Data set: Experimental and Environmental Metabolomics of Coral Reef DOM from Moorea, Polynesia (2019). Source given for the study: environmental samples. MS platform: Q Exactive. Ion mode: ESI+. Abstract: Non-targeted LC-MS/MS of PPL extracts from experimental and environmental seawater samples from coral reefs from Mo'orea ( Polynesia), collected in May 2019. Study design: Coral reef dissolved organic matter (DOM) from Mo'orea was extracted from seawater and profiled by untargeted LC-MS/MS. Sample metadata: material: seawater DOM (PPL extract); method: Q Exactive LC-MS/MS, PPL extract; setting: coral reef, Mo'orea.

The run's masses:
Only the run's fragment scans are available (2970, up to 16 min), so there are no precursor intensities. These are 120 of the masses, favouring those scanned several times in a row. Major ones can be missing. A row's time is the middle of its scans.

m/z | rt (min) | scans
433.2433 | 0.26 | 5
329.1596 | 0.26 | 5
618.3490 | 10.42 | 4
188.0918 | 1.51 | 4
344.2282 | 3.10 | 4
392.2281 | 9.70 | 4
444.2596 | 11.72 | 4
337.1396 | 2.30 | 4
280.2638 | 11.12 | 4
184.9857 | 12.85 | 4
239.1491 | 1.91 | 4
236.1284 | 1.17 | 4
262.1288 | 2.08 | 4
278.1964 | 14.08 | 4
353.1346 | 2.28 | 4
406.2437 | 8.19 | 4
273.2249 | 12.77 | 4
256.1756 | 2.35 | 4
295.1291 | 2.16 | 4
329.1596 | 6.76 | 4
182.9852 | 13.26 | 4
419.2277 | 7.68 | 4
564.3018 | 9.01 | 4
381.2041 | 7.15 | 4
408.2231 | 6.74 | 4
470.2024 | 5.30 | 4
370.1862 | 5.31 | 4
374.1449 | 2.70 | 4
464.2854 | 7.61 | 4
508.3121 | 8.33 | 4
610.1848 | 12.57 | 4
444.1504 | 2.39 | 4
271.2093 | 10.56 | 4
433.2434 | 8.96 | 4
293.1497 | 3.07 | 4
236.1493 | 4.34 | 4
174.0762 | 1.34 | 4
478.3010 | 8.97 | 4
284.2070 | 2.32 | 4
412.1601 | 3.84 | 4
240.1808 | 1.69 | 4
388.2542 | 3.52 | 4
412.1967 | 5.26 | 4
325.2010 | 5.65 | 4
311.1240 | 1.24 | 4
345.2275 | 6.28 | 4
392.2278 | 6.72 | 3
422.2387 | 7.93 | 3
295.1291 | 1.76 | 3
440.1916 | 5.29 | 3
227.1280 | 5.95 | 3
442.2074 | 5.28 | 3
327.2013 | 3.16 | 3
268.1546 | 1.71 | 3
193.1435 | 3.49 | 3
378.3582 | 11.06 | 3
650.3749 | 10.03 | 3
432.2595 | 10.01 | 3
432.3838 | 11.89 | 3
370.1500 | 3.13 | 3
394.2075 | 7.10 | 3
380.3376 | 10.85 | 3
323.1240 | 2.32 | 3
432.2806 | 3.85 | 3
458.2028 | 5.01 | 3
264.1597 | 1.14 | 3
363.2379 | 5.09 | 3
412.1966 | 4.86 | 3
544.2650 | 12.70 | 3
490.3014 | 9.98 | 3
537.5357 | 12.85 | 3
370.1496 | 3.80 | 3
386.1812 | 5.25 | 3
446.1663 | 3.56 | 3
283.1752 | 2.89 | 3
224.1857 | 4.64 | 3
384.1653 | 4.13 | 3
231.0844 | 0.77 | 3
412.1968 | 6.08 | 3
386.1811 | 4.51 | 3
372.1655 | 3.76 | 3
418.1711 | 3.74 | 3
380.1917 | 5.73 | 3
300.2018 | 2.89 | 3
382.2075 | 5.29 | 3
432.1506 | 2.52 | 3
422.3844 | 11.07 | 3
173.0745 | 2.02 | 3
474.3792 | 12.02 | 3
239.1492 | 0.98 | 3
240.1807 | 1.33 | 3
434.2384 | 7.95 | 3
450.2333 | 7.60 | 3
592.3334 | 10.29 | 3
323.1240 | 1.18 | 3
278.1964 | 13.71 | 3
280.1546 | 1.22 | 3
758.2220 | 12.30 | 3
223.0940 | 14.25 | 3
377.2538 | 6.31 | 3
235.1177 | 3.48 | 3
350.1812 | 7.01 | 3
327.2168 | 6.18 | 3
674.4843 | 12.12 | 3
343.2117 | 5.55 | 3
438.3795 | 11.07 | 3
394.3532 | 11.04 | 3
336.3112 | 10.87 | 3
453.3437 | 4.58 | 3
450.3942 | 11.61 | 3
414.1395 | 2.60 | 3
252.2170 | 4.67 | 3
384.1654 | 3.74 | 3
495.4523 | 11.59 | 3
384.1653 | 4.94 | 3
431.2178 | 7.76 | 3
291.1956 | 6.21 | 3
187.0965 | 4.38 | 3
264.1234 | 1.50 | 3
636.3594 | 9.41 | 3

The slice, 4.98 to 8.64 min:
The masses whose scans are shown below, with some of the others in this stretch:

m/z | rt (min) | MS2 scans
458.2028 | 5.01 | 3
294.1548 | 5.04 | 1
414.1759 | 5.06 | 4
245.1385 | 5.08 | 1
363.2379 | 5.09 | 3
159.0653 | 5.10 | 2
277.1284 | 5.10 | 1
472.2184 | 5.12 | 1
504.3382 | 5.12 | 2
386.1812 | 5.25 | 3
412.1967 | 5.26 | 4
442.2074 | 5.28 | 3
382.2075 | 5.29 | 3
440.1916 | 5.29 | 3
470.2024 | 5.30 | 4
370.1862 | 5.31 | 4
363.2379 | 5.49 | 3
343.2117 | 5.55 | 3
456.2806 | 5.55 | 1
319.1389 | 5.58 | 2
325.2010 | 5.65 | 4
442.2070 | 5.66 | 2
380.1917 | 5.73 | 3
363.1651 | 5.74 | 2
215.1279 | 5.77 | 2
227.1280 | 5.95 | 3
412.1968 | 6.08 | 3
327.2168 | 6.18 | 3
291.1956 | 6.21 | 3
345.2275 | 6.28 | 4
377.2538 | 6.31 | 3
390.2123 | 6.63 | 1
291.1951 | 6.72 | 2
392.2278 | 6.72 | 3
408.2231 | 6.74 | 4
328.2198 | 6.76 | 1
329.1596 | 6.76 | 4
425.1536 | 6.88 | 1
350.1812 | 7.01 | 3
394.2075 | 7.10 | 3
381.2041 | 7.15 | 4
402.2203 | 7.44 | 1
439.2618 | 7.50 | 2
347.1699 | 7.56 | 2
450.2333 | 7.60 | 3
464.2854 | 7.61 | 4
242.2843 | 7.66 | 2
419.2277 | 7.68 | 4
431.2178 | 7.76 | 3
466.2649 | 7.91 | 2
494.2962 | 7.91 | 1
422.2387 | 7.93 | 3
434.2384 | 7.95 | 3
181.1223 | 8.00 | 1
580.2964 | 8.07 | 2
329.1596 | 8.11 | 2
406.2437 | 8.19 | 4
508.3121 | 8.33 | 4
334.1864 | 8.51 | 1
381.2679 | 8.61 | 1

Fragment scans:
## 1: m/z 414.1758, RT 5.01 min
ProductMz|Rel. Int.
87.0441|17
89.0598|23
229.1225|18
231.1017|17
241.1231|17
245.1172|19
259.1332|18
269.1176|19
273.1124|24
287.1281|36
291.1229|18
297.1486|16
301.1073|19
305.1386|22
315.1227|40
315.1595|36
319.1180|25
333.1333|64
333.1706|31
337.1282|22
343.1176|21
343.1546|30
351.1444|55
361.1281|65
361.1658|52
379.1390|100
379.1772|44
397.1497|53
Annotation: C19H28NO9+; most likely C19H24O9 as [M+NH4]+. No structure assigned.
Peak formulas, by exact mass:
  m/z 397.1497 C19H25O9+ (loss of NH3)
  m/z 379.1390 C19H23O8+ (loss of H2O + NH3)
  m/z 361.1281 C19H21O7+ (loss of 2 H2O + NH3)
  m/z 351.1444 C18H23O7+ (loss of CH5NO2)
  m/z 343.1176 C19H19O6+
  m/z 337.1282 C17H21O7+ (loss of C2H7NO2)
  m/z 333.1333 C18H21O6+
  m/z 319.1180 C17H19O6+
  m/z 315.1227 C18H19O5+
  m/z 305.1386 C17H21O5+
  m/z 301.1073 C17H17O5+
  m/z 291.1229 C16H19O5+
  m/z 287.1281 C17H19O4+
  m/z 273.1124 C16H17O4+
  m/z 269.1176 C17H17O3+
  m/z 259.1332 C16H19O3+
  m/z 245.1172 C15H17O3+
  m/z 241.1231 C16H17O2+
  m/z 231.1017 C14H15O3+
  m/z 229.1225 C15H17O2+
  m/z 89.0598 C4H9O2+
  m/z 87.0441 C4H7O2+

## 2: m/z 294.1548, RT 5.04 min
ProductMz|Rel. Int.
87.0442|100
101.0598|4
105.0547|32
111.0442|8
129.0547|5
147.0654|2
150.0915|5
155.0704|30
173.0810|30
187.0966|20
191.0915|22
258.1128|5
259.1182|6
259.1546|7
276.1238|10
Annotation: Tentatively 3R-[3R-(3R-Hydroxybutyryloxy)-butyryloxy)buteric acid, CC(O)CC(=O)OC(C)CC(=O)OC(C)CC(=O)O (C12H20O7, [M+NH4]+).
Chance of each structure for C12H20O7 [M+NH4]+:
  3R-[3R-(3R-Hydroxybutyryloxy)-butyryloxy)buteric acid, CC(O)CC(=O)OC(C)CC(=O)OC(C)CC(=O)O: 0.68
  none of these: 0.32
Peak formulas, by exact mass:
  m/z 259.1182 C12H19O6+ (loss of H2O + NH3)
  m/z 191.0915 C8H15O5+
  m/z 187.0966 C9H15O4+
  m/z 173.0810 C8H13O4+
  m/z 155.0704 C8H11O3+
  m/z 150.0915 C9H12NO+
  m/z 111.0442 C6H7O2+
  m/z 105.0547 C4H9O3+
  m/z 101.0598 C5H9O2+
  m/z 87.0442 C4H7O2+

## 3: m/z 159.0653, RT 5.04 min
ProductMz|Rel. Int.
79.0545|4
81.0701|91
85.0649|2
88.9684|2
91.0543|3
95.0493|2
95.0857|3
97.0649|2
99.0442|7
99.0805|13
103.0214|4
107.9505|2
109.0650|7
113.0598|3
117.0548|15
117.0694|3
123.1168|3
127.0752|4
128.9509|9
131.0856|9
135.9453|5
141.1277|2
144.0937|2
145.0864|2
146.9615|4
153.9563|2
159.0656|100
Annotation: The ion is C7H11O4+. Possibly formed in the source.
Peak formulas, by exact mass:
  m/z 159.0656 C7H11O4+ (precursor)
  m/z 117.0548 C5H9O3+ (loss of C2H2O)
  m/z 99.0442 C5H7O2+ (loss of C2H4O2)
  m/z 81.0701 C6H9+ (loss of CH2O4)
  m/z 79.0545 C6H7+ (loss of CH4O4)

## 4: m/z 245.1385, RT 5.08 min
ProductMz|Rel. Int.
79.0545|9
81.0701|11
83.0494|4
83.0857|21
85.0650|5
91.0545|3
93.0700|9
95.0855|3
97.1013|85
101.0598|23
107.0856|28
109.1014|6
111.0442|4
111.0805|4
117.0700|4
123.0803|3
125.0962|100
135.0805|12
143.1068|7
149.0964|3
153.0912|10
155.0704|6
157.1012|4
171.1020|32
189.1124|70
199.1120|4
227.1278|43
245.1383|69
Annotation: The ion is C12H21O5+.
Peak formulas, by exact mass:
  m/z 245.1383 C12H21O5+ (precursor)
  m/z 227.1278 C12H19O4+ (loss of H2O)
  m/z 189.1124 C9H17O4+ (loss of C3H4O)
  m/z 171.1020 C9H15O3+ (loss of C3H6O2)
  m/z 155.0704 C8H11O3+ (loss of C4H10O2)
  m/z 153.0912 C9H13O2+ (loss of C3H8O3)
  m/z 143.1068 C8H15O2+
  m/z 135.0805 C9H11O+
  m/z 125.0962 C8H13O+
  m/z 111.0805 C7H11O+
  m/z 109.1014 C8H13+
  m/z 107.0856 C8H11+
  m/z 101.0598 C5H9O2+
  m/z 97.1013 C7H13+
  m/z 93.0700 C7H9+
  m/z 85.0650 C5H9O+
  m/z 83.0857 C6H11+
  m/z 83.0494 C5H7O+
  m/z 81.0701 C6H9+
  m/z 79.0545 C6H7+

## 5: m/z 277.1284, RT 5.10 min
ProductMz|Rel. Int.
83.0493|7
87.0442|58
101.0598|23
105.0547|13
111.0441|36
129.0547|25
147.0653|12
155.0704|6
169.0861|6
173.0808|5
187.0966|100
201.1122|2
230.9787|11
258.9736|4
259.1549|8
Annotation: Elutes with scan 2, and together they fit one molecule, C12H20O7, as [M+NH4]+ there and [M+H]+ here. The ion is then C12H21O7+.
Chance of each structure for C12H20O7 [M+H]+:
  3R-[3R-(3R-Hydroxybutyryloxy)-butyryloxy)buteric acid, CC(O)CC(=O)OC(C)CC(=O)OC(C)CC(=O)O: 0.29
  none of these: 0.71
Peak formulas, by exact mass:
  m/z 187.0966 C9H15O4+ (loss of C3H6O3)
  m/z 173.0808 C8H13O4+
  m/z 169.0861 C9H13O3+
  m/z 155.0704 C8H11O3+
  m/z 111.0441 C6H7O2+
  m/z 105.0547 C4H9O3+
  m/z 101.0598 C5H9O2+
  m/z 87.0442 C4H7O2+
  m/z 83.0493 C5H7O+

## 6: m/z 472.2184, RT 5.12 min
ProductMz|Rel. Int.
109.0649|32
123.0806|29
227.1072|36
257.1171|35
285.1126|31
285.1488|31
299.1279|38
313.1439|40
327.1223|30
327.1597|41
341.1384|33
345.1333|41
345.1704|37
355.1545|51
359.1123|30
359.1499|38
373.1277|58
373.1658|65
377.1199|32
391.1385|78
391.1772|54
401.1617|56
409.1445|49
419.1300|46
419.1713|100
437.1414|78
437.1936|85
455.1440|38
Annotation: C22H34NO10+; most likely C22H30O10 as [M+NH4]+. No structure assigned.
Peak formulas, by exact mass:
  m/z 419.1713 C22H27O8+ (loss of 2 H2O + NH3)
  m/z 391.1385 C20H23O8+
  m/z 373.1658 C21H25O6+
  m/z 373.1277 C20H21O7+
  m/z 359.1499 C20H23O6+
  m/z 359.1123 C19H19O7+
  m/z 355.1545 C21H23O5+
  m/z 345.1704 C20H25O5+
  m/z 345.1333 C19H21O6+
  m/z 341.1384 C20H21O5+
  m/z 327.1597 C20H23O4+
  m/z 327.1223 C19H19O5+
  m/z 313.1439 C19H21O4+
  m/z 257.1171 C16H17O3+
  m/z 227.1072 C15H15O2+
  m/z 123.0806 C8H11O+
  m/z 109.0649 C7H9O+

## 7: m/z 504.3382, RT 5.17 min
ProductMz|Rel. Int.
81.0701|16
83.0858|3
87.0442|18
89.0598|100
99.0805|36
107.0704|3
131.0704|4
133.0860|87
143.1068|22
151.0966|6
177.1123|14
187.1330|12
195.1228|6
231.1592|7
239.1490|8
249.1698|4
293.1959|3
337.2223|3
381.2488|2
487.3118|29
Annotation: C22H50NO11+; most likely C22H46O11 as [M+NH4]+. No structure assigned. Class: Organooxygen compounds.
Peak formulas, by exact mass:
  m/z 487.3118 C22H47O11+ (loss of NH3)
  m/z 239.1490 C10H23O6+
  m/z 231.1592 C12H23O4+
  m/z 195.1228 C8H19O5+
  m/z 187.1330 C10H19O3+
  m/z 177.1123 C8H17O4+
  m/z 151.0966 C6H15O4+
  m/z 143.1068 C8H15O2+
  m/z 133.0860 C6H13O3+
  m/z 131.0704 C6H11O3+
  m/z 99.0805 C6H11O+
  m/z 89.0598 C4H9O2+
  m/z 87.0442 C4H7O2+
  m/z 81.0701 C6H9+

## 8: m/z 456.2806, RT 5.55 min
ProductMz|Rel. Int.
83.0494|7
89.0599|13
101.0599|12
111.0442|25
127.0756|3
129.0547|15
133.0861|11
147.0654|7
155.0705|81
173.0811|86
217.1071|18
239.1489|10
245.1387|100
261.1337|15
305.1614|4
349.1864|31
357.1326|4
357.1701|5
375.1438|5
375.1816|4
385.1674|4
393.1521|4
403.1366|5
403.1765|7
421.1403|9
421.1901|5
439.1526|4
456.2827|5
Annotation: Best ion formula, uncertain: C20H42NO10+.
Peak formulas, by exact mass:
  m/z 456.2827 C20H42NO10+ (precursor)
  m/z 245.1387 C12H21O5+
  m/z 239.1489 C10H23O6+
  m/z 217.1071 C10H17O5+
  m/z 173.0811 C8H13O4+
  m/z 155.0705 C8H11O3+
  m/z 133.0861 C6H13O3+
  m/z 111.0442 C6H7O2+
  m/z 101.0599 C5H9O2+
  m/z 89.0599 C4H9O2+
  m/z 83.0494 C5H7O+

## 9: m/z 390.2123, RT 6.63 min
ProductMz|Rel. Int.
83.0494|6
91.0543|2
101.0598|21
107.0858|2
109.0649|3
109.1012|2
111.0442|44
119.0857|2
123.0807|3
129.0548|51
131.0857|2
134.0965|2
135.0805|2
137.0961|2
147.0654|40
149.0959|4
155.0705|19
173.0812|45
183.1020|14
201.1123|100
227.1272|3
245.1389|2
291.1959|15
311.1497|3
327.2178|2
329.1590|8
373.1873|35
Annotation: C18H32NO8+; most likely C18H28O8 as [M+NH4]+. No structure assigned.
Peak formulas, by exact mass:
  m/z 373.1873 C18H29O8+ (loss of NH3)
  m/z 329.1590 C16H25O7+ (loss of C2H7NO)
  m/z 201.1123 C10H17O4+
  m/z 183.1020 C10H15O3+
  m/z 173.0812 C8H13O4+
  m/z 155.0705 C8H11O3+
  m/z 111.0442 C6H7O2+
  m/z 101.0598 C5H9O2+
  m/z 83.0494 C5H7O+

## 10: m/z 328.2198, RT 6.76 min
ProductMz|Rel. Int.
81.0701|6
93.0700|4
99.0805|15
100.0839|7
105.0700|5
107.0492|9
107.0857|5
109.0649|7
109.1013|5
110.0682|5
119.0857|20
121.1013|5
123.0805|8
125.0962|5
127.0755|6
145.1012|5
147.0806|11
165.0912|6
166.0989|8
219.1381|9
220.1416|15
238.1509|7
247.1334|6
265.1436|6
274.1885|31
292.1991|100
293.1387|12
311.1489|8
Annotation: Best ion formula, uncertain: C18H31O5+. What was isolated is the M+1 isotope of that ion.

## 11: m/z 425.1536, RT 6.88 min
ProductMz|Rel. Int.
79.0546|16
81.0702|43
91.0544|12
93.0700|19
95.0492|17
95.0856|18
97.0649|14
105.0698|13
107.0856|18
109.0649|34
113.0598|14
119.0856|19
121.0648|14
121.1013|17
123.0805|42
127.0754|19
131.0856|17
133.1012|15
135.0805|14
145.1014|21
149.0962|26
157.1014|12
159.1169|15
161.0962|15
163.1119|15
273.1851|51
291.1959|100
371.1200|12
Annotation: Low-mass fragments fit 163.1119 C11H15O+, 159.1169 C12H15+, 157.1014 C12H13+, 149.0962 C10H13O+, 145.1014 C11H13+, 135.0805 C9H11O+, 133.1012 C10H13+, 131.0856 C10H11+, 127.0754 C7H11O2+, 123.0805 C8H11O+, 121.1013 C9H13+, 121.0648 C8H9O+, 119.0856 C9H11+, 113.0598 C6H9O2+, 109.0649 C7H9O+, 107.0856 C8H11+, 105.0698 C8H9+, 97.0649 C6H9O+, 95.0856 C7H11+, 95.0492 C6H7O+, 93.0700 C7H9+, 91.0544 C7H7+, 81.0702 C6H9+, 79.0546 C6H7+. No formula scored well. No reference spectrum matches.

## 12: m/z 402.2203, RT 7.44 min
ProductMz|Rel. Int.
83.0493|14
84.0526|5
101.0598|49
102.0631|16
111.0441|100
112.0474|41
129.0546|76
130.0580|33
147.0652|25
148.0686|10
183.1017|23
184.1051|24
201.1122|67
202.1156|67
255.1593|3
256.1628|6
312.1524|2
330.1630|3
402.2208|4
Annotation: Likely (AA-BD)2 cylic, O=C1CCCCC(=O)OCCCCOC(=O)CCCCC(=O)OCCCCO1 (C20H32O8, [M+H]+). What was isolated is the M+1 isotope of that ion.

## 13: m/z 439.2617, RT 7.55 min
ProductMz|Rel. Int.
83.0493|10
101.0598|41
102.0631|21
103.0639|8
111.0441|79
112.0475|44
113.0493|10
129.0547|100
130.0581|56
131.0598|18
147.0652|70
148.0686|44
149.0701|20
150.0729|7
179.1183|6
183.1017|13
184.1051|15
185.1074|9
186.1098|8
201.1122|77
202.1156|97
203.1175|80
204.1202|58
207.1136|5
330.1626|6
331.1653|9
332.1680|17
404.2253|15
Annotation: Precursor loses H2O + NH3 to 404.2253. Low-mass fragments fit 111.0441 C6H7O2+, 101.0598 C5H9O2+, 83.0493 C5H7O+. No formula scored well. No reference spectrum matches.

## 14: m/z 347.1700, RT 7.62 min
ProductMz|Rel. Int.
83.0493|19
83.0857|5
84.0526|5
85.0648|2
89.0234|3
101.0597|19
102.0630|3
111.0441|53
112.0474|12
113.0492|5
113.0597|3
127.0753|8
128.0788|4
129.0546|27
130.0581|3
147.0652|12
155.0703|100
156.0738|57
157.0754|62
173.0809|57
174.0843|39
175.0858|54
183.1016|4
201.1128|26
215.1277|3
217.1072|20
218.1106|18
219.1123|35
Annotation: C16H27O8+; most likely C16H26O8 as [M+H]+. No structure assigned. A better scan would help confirm this.
Chance of each structure for C16H26O8 [M+H]+:
  6-[4-(5-carboxypentanoyloxy)butoxy]-6-oxohexanoic acid, O=C(O)CCCCC(=O)OCCCCOC(=O)CCCCC(=O)O: 0.42
  6-[3-(5-carboxypentanoyloxy)butoxy]-6-oxohexanoic acid, CC(CCOC(=O)CCCCC(=O)O)OC(=O)CCCCC(=O)O: 0.13
  CC(COC(=O)CCCCC(=O)O)COC(=O)CCCCC(=O)O: 0.05
  none of these: 0.40
Peak formulas, by exact mass:
  m/z 217.1072 C10H17O5+
  m/z 201.1128 C10H17O4+
  m/z 183.1016 C10H15O3+
  m/z 173.0809 C8H13O4+
  m/z 155.0703 C8H11O3+
  m/z 127.0753 C7H11O2+
  m/z 111.0441 C6H7O2+
  m/z 101.0597 C5H9O2+
  m/z 83.0857 C6H11+
  m/z 83.0493 C5H7O+

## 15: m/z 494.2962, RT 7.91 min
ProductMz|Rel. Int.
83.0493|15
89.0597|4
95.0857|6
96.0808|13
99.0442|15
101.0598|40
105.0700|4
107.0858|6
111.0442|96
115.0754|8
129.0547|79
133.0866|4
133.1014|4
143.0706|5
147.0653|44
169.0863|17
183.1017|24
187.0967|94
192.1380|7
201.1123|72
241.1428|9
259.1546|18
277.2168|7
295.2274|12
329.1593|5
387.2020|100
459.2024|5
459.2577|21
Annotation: C23H44NO10+; most likely C23H40O10 as [M+NH4]+. No structure assigned.
Peak formulas, by exact mass:
  m/z 295.2274 C18H31O3+
  m/z 259.1546 C13H23O5+
  m/z 241.1428 C13H21O4+
  m/z 201.1123 C10H17O4+
  m/z 192.1380 C12H18NO+
  m/z 187.0967 C9H15O4+
  m/z 183.1017 C10H15O3+
  m/z 169.0863 C9H13O3+
  m/z 143.0706 C7H11O3+
  m/z 133.0866 C6H13O3+
  m/z 115.0754 C6H11O2+
  m/z 111.0442 C6H7O2+
  m/z 107.0858 C8H11+
  m/z 101.0598 C5H9O2+
  m/z 99.0442 C5H7O2+
  m/z 95.0857 C7H11+
  m/z 83.0493 C5H7O+

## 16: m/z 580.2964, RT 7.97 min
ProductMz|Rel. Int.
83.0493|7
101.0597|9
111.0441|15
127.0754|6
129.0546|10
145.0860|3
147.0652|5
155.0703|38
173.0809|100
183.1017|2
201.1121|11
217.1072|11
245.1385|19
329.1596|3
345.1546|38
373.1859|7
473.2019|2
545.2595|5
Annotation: C26H46NO13+; most likely C26H42O13 as [M+NH4]+. No structure assigned. Class: Carboxylic acids and derivatives.
Peak formulas, by exact mass:
  m/z 545.2595 C26H41O12+ (loss of H2O + NH3)
  m/z 373.1859 C18H29O8+
  m/z 345.1546 C16H25O8+
  m/z 245.1385 C12H21O5+
  m/z 217.1072 C10H17O5+
  m/z 201.1121 C10H17O4+
  m/z 173.0809 C8H13O4+
  m/z 155.0703 C8H11O3+
  m/z 127.0754 C7H11O2+
  m/z 111.0441 C6H7O2+
  m/z 101.0597 C5H9O2+
  m/z 83.0493 C5H7O+

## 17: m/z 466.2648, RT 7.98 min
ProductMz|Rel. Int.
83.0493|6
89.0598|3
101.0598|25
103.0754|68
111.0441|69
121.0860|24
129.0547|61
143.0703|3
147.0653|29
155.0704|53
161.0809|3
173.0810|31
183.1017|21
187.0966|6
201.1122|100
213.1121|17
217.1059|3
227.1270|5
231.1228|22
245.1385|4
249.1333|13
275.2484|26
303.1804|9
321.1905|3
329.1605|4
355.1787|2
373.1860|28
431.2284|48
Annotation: C21H40NO10+; most likely C21H36O10 as [M+NH4]+. No structure assigned.
Peak formulas, by exact mass:
  m/z 431.2284 C21H35O9+ (loss of H2O + NH3)
  m/z 373.1860 C18H29O8+
  m/z 303.1804 C15H27O6+
  m/z 249.1333 C11H21O6+
  m/z 231.1228 C11H19O5+
  m/z 213.1121 C11H17O4+
  m/z 201.1122 C10H17O4+
  m/z 187.0966 C9H15O4+
  m/z 183.1017 C10H15O3+
  m/z 173.0810 C8H13O4+
  m/z 155.0704 C8H11O3+
  m/z 121.0860 C5H13O3+
  m/z 111.0441 C6H7O2+
  m/z 103.0754 C5H11O2+
  m/z 101.0598 C5H9O2+
  m/z 83.0493 C5H7O+

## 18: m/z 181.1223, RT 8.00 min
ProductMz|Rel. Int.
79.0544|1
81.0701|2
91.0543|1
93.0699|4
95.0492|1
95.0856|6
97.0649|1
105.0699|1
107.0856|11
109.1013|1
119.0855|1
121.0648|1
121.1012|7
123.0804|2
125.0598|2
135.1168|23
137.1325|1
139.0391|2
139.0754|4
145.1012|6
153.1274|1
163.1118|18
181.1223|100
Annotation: Putatively Dihydroactinidiolide (C11H16O2, [M+H]+): CC1(C)CCCC2(C)OC(=O)C=C12.
Peak formulas, by exact mass:
  m/z 181.1223 C11H17O2+ (precursor)
  m/z 163.1118 C11H15O+ (loss of H2O)
  m/z 153.1274 C10H17O+ (loss of CO)
  m/z 145.1012 C11H13+ (loss of 2 H2O)
  m/z 139.0754 C8H11O2+ (loss of C3H6)
  m/z 137.1325 C10H17+ (loss of CO2)
  m/z 135.1168 C10H15+ (loss of CH2O2)
  m/z 125.0598 C7H9O2+ (loss of C4H8)
  m/z 123.0804 C8H11O+ (loss of C3H6O)
  m/z 121.1012 C9H13+ (loss of C2H4O2)
  m/z 121.0648 C8H9O+ (loss of C3H8O)
  m/z 119.0855 C9H11+ (loss of C2H6O2)
  m/z 109.1013 C8H13+ (loss of C3H4O2)
  m/z 107.0856 C8H11+ (loss of C3H6O2)
  m/z 105.0699 C8H9+ (loss of C3H8O2)
  m/z 97.0649 C6H9O+ (loss of C5H8O)
  m/z 95.0856 C7H11+ (loss of C4H6O2)
  m/z 93.0699 C7H9+ (loss of C4H8O2)
  m/z 91.0543 C7H7+ (loss of C4H10O2)
  m/z 81.0701 C6H9+
  m/z 79.0544 C6H7+

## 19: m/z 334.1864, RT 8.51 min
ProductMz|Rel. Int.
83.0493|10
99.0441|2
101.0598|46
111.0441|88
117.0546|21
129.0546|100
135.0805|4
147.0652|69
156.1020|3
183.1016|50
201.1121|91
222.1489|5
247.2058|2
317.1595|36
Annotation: C15H28NO7+; most likely C15H24O7 as [M+NH4]+. No structure assigned.
Peak formulas, by exact mass:
  m/z 317.1595 C15H25O7+ (loss of NH3)
  m/z 222.1489 C13H20NO2+
  m/z 201.1121 C10H17O4+
  m/z 183.1016 C10H15O3+
  m/z 117.0546 C5H9O3+
  m/z 111.0441 C6H7O2+
  m/z 101.0598 C5H9O2+
  m/z 83.0493 C5H7O+

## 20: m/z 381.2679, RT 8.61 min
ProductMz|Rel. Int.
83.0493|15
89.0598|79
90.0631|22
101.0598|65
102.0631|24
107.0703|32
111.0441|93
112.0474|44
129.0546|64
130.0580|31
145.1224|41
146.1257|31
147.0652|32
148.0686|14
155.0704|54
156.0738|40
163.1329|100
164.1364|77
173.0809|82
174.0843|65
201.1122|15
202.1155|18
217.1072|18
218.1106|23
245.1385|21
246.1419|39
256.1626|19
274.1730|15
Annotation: C18H38NO7+; most likely C18H34O7 as [M+NH4]+. No structure assigned. What was isolated is the M+1 isotope of that ion.

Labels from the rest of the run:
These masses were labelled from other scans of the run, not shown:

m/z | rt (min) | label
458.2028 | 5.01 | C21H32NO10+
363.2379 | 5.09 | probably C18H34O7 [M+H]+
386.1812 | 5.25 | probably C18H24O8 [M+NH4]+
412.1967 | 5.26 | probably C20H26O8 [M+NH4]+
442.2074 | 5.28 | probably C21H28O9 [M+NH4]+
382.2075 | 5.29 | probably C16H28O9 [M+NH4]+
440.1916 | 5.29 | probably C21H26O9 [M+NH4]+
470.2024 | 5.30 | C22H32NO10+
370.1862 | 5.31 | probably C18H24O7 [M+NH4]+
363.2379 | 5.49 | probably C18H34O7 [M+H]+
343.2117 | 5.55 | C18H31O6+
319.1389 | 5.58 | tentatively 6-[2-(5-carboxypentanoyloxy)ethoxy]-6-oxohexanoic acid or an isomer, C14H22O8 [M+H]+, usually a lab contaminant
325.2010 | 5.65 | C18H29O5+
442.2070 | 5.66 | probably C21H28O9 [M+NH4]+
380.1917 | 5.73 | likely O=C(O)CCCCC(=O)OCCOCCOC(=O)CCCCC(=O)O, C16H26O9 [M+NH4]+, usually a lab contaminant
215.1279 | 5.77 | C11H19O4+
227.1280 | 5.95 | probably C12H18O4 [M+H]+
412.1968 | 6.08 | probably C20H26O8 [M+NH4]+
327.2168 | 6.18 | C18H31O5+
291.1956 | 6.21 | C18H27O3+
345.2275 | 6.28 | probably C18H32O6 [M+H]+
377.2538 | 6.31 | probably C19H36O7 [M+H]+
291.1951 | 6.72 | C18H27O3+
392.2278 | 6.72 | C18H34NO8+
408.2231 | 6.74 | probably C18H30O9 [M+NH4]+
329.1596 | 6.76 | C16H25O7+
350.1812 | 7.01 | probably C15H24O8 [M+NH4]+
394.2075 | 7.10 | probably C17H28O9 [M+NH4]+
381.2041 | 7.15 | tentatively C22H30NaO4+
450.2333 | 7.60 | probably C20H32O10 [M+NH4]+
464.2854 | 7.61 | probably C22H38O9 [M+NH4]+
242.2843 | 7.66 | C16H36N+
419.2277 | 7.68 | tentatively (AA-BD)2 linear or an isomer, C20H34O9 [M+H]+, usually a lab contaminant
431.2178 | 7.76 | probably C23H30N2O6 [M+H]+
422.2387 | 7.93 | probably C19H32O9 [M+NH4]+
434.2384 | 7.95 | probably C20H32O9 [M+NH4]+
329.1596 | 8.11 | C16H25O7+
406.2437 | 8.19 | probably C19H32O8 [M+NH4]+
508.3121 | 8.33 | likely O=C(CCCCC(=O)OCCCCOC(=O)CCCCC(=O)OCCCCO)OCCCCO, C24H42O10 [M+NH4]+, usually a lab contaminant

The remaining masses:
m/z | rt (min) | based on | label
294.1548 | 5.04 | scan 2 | tentatively 3R-[3R-(3R-Hydroxybutyryloxy)-butyryloxy)buteric acid, C12H20O7 [M+NH4]+
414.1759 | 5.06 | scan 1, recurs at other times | probably C19H24O9 [M+NH4]+ (perhaps background, or a peak's tail)
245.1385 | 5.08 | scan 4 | C12H21O5+
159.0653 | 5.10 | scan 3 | C7H11O4+
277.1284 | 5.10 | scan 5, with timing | probably [M+H]+ of the molecule that gives 294.1548 (C12H20O7)
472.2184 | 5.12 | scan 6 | probably C22H30O10 [M+NH4]+
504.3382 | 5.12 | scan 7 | probably C22H46O11 [M+NH4]+, in a PEG-type series, so probably a contaminant
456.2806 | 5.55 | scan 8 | tentatively C20H42NO10+
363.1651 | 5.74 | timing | probably [M+H]+ of the molecule that gives 380.1917 (likely O=C(O)CCCCC(=O)OCCOCCOC(=O)CCCCC(=O)O), usually a lab contaminant
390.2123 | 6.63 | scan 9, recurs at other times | probably C18H28O8 [M+NH4]+ (perhaps background, or a peak's tail)
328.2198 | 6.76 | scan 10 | perhaps an isotope peak of C18H31O5+
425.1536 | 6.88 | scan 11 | unknown
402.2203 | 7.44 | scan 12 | perhaps an isotope peak of C20H33O8+
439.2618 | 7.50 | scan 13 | unknown
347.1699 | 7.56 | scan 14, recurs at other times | probably C16H26O8 [M+H]+ (perhaps background, or a peak's tail)
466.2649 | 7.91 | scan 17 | probably C21H36O10 [M+NH4]+
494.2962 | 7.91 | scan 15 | probably C23H40O10 [M+NH4]+
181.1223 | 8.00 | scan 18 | putatively Dihydroactinidiolide, C11H16O2 [M+H]+
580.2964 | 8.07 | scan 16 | probably C26H42O13 [M+NH4]+
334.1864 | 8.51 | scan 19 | probably C15H24O7 [M+NH4]+
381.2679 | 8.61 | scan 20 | perhaps an isotope peak of C18H38NO7+

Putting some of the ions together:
- At 5.04 min, 2 masses probably come from one molecule, tentatively 3R-[3R-(3R-Hydroxybutyryloxy)-butyryloxy)buteric acid (C12H20O7): 294.1548 [M+NH4]+ and 277.1284 [M+H]+.
- At 5.73 min, 2 masses probably come from one molecule, likely O=C(O)CCCCC(=O)OCCOCCOC(=O)CCCCC(=O)O (C16H26O9), usually a lab contaminant: 380.1917 [M+NH4]+ and 363.1651 [M+H]+.